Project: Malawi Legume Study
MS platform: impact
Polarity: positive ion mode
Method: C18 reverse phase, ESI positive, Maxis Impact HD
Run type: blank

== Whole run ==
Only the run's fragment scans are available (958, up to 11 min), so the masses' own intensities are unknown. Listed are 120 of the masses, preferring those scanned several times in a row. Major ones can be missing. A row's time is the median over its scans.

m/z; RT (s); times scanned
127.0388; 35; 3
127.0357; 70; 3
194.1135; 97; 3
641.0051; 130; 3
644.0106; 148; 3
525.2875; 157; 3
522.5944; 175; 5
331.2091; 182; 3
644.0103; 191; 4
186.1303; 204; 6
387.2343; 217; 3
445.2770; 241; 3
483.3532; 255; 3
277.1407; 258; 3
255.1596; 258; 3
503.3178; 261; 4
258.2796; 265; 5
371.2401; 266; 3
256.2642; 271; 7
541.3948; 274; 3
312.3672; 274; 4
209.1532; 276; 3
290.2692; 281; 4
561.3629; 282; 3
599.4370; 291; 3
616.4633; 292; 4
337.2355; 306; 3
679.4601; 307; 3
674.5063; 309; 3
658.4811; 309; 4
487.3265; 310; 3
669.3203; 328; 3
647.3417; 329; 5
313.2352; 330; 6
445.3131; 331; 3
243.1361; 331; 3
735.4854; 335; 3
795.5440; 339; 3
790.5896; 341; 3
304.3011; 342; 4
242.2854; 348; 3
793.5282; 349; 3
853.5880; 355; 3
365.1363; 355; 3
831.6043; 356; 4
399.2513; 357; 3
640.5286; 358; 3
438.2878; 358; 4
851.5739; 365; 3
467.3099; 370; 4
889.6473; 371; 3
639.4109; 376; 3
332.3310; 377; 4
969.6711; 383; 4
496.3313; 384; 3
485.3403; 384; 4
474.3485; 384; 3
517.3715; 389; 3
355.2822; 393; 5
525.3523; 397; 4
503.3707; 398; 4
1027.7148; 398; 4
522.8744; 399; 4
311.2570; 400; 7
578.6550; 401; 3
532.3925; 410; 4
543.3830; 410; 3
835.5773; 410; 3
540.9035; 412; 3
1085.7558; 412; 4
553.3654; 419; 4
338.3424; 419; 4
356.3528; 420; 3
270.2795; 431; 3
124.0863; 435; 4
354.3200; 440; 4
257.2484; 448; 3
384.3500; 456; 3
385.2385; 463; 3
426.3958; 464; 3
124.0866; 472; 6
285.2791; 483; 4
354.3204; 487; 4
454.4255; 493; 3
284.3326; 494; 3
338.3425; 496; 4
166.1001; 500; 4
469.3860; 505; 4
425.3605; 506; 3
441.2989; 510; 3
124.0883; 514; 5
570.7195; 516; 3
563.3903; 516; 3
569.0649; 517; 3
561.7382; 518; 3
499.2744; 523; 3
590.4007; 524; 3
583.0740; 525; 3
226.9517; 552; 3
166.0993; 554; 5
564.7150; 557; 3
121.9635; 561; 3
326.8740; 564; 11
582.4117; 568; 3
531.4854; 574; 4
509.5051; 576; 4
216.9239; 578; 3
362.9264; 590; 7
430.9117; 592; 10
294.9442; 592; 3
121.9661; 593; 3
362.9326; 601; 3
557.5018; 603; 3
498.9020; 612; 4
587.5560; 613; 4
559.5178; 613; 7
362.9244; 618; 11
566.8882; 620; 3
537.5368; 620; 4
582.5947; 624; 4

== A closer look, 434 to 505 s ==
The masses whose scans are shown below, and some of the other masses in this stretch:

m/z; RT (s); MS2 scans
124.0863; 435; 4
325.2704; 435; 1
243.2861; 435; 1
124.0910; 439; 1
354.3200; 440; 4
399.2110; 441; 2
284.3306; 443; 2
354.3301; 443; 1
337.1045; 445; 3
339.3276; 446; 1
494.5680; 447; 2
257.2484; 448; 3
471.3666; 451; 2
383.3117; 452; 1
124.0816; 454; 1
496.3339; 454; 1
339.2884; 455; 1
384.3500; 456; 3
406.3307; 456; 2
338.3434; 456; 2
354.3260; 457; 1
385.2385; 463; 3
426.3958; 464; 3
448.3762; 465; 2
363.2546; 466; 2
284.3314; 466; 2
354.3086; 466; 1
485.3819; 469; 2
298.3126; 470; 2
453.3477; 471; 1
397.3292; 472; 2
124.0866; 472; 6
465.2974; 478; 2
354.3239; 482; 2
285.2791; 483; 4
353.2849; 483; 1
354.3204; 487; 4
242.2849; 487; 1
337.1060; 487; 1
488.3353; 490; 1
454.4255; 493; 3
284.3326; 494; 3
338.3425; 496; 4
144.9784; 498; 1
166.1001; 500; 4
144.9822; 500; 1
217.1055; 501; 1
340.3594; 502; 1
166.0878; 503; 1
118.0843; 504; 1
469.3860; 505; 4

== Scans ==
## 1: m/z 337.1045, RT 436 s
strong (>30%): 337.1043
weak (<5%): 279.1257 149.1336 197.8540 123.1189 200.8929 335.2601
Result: Composition C18H18NaO5+; not identified further. This ion alone may not settle the call.

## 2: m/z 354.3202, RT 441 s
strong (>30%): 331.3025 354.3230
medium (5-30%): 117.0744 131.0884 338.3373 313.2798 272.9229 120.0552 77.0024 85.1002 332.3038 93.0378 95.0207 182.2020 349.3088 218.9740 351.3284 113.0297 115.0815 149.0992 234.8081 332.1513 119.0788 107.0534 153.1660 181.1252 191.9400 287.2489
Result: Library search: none. No confident formula. Fragments with one fitting formula: 85.1002 C6H13+.

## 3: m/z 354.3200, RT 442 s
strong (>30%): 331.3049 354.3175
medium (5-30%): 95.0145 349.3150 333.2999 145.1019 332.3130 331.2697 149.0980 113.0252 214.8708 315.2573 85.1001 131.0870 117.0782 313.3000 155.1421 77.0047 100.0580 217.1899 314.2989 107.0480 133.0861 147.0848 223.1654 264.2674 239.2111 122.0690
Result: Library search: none. No confident formula. Fragments with one fitting formula: 145.1019 C11H13+, 85.1001 C6H13+.

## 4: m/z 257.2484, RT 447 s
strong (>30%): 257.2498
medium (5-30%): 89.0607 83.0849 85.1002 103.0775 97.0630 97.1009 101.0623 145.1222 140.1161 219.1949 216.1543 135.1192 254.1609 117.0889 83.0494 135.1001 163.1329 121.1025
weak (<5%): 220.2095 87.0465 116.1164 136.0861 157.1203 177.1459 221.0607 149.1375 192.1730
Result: Likely formula C16H32O2 ([M+H]+, ion C16H33O2+).

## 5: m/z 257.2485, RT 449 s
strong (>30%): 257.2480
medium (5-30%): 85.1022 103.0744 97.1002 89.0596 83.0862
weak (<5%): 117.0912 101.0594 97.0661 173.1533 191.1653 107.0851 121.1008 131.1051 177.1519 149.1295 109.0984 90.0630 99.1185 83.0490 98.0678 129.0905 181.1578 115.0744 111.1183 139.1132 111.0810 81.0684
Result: Likely Palmitic acid, CCCCCCCCCCCCCCCC(=O)O or a close isomer (C16H32O2, [M+H]+). Likely class: Fatty Acyls.
Fragment ions:
257.2480: precursor
173.1533: C10H21O2+ (C6H12 lost)
129.0905: C7H13O2+
121.1008: C9H13+
117.0912: C6H13O2+
115.0744: C6H11O2+
111.0810: C7H11O+
107.0851: C8H11+
103.0744: C5H11O2+
101.0594: C5H9O2+
97.1002: C7H13+
97.0661: C6H9O+
85.1022: C6H13+
83.0862: C6H11+
83.0490: C5H7O+

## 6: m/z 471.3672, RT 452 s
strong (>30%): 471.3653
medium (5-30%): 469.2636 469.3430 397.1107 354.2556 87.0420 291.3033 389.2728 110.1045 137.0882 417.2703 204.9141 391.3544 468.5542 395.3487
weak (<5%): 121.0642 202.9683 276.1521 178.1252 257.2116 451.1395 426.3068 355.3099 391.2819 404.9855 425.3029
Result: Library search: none. No confident formula. Precursor loses C2H7N to 426.3068, C6H12O6 to 291.3033.

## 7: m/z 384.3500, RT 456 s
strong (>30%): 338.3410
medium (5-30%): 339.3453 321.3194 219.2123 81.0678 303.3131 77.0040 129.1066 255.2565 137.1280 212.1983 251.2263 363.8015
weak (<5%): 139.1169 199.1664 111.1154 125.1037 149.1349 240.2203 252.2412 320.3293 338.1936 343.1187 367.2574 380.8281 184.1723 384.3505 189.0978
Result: Likely formula C23H45NO3 ([M+H]+, ion C23H46NO3+). This scan alone may not settle the call.
Ranked candidates for C23H45NO3 [M+H]+:
2-amino-8-oxotricosanoic acid, CCCCCCCCCCCCCCCC(=O)CCCCCC(N)C(=O)O (13%)
23-amino-23-oxotricosanoic acid, NC(=O)CCCCCCCCCCCCCCCCCCCCCC(=O)O (5%)
none of these (82%)
Fragment ions:
384.3505: precursor
338.3410: C22H44NO+ (CH2O2 lost)
320.3293: C22H42N+ (CH2O2 + H2O lost)

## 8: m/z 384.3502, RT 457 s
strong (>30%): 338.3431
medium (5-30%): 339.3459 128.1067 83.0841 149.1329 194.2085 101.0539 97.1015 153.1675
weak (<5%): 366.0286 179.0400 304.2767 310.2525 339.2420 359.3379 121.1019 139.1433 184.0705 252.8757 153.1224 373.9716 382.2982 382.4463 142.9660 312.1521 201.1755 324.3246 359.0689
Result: Likely formula C23H45NO3 ([M+H]+, ion C23H46NO3+). This scan alone may not settle the call.
Fragment ions:
338.3431: C22H44NO+ (CH2O2 lost)
149.1329: C11H17+
128.1067: C7H14NO+
121.1019: C9H13+
97.1015: C7H13+

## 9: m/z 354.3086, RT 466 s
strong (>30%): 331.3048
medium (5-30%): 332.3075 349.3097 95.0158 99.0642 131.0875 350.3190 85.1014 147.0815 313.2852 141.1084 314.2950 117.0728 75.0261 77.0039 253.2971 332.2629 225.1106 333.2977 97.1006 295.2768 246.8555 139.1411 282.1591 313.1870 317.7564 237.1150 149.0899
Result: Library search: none. No confident formula. Fragments with one fitting formula: 97.1006 C7H13+, 85.1014 C6H13+.

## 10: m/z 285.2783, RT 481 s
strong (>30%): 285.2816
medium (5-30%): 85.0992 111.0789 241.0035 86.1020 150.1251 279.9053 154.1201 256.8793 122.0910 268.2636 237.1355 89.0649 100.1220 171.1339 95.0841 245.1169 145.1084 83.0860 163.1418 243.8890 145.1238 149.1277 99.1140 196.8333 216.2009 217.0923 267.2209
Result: Best ion formula, uncertain: C18H37O2+.

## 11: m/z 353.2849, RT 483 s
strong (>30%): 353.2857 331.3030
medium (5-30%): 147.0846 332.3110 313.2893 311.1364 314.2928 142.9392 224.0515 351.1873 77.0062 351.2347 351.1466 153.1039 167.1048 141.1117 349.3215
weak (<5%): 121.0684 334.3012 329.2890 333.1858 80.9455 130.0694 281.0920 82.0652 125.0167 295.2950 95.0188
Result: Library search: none. No confident formula. Fragments with one fitting formula: 82.0652 C5H8N+.

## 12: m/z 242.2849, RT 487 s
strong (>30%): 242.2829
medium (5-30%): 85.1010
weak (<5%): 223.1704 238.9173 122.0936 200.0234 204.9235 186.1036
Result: Composition C16H36N+; not identified further.

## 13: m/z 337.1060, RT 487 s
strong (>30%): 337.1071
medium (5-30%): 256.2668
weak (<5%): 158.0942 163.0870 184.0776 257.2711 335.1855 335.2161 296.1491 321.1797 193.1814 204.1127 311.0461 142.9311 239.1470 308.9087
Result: Best ion formula, uncertain: C18H18NaO5+. This scan alone may not settle the call.

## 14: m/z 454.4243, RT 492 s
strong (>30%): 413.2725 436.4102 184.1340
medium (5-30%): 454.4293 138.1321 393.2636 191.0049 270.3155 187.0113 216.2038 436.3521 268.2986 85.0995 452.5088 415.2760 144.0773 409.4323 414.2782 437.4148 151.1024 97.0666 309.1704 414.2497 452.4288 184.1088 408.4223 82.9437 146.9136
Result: Composition C28H56NO3+; not identified further. This scan alone may not settle the call. Some main peaks are unassigned, so the spectrum may be mixed.

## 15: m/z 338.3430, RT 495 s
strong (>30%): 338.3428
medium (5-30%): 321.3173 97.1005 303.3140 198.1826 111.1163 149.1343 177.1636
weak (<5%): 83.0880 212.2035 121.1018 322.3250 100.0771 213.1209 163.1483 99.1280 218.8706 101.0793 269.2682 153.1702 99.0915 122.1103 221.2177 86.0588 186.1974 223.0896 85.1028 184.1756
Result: Likely formula C22H43NO ([M+H]+, ion C22H44NO+).

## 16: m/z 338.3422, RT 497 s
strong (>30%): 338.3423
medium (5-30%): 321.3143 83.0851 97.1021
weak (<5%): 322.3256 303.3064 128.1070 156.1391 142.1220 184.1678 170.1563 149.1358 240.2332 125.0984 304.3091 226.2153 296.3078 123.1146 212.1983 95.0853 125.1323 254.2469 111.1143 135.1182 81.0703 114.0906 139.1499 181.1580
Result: Likely formula C22H43NO ([M+H]+, ion C22H44NO+). Likely class: Fatty Acyls.
Fragment ions:
338.3423: precursor
321.3143: C22H41O+ (NH3 lost)
303.3064: C22H39+ (H2O + NH3 lost)
254.2469: C16H32NO+ (C6H12 lost)
240.2332: C15H30NO+ (C7H14 lost)
226.2153: C14H28NO+
181.1580: C12H21O+
156.1391: C9H18NO+
142.1220: C8H16NO+
128.1070: C7H14NO+
125.1323: C9H17+
114.0906: C6H12NO+
97.1021: C7H13+
95.0853: C7H11+
83.0851: C6H11+
81.0703: C6H9+

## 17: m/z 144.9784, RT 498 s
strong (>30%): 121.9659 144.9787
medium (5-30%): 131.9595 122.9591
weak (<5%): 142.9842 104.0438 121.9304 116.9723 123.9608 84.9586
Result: Reads as inorganic or metal-containing ion.

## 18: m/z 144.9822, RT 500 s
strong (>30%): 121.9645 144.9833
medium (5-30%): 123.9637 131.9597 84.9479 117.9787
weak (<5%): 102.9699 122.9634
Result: Reads as inorganic or metal-containing ion.

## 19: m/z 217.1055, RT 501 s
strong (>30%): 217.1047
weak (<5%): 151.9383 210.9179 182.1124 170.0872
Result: Reads as inorganic or metal-containing ion. This scan alone may not settle the call.

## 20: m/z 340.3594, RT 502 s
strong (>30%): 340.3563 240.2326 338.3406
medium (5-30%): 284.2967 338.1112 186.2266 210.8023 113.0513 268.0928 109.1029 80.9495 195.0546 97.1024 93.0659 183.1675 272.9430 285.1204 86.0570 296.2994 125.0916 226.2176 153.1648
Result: Composition C22H46NO+; not identified further. This scan alone may not settle the call.

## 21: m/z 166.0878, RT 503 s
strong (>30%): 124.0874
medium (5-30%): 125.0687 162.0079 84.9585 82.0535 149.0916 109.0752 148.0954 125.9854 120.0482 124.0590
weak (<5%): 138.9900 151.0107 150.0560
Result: Best ion formula, uncertain: C9H12NO2+. This scan alone may not settle the call.

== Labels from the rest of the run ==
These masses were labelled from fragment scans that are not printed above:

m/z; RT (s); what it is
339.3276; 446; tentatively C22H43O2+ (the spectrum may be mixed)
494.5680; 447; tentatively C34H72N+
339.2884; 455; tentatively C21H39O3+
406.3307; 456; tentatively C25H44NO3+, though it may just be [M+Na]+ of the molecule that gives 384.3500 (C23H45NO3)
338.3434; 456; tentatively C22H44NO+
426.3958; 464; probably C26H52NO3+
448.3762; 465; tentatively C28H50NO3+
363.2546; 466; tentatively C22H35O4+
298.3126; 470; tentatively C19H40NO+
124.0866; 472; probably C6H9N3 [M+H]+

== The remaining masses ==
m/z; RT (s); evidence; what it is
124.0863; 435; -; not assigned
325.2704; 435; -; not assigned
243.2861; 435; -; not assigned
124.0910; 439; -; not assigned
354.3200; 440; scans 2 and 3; not assigned
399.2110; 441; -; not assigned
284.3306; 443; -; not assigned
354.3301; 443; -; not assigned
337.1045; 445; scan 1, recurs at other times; probably C18H18NaO5+ (perhaps background, or a peak's tail)
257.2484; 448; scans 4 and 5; likely Palmitic acid or an isomer, C16H32O2 [M+H]+
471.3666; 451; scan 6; not assigned
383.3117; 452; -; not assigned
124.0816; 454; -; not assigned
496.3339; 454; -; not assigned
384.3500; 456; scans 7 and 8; probably C23H45NO3 [M+H]+
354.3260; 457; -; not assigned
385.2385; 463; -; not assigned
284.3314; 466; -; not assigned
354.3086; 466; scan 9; not assigned
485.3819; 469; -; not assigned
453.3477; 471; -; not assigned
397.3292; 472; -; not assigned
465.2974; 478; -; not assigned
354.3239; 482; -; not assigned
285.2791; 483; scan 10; tentatively C18H37O2+
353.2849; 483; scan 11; not assigned
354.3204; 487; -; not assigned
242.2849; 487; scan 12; probably C16H36N+
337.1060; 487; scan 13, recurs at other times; tentatively C18H18NaO5+ (perhaps background, or a peak's tail)
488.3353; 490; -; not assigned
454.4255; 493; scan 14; probably C28H56NO3+ (the spectrum may be mixed)
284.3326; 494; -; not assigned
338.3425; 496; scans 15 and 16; probably C22H43NO [M+H]+
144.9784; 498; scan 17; probably an inorganic or metal-containing ion
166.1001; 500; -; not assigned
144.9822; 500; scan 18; probably an inorganic or metal-containing ion
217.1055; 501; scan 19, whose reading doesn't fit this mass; not assigned
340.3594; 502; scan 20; probably C22H46NO+
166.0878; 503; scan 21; tentatively C9H12NO2+
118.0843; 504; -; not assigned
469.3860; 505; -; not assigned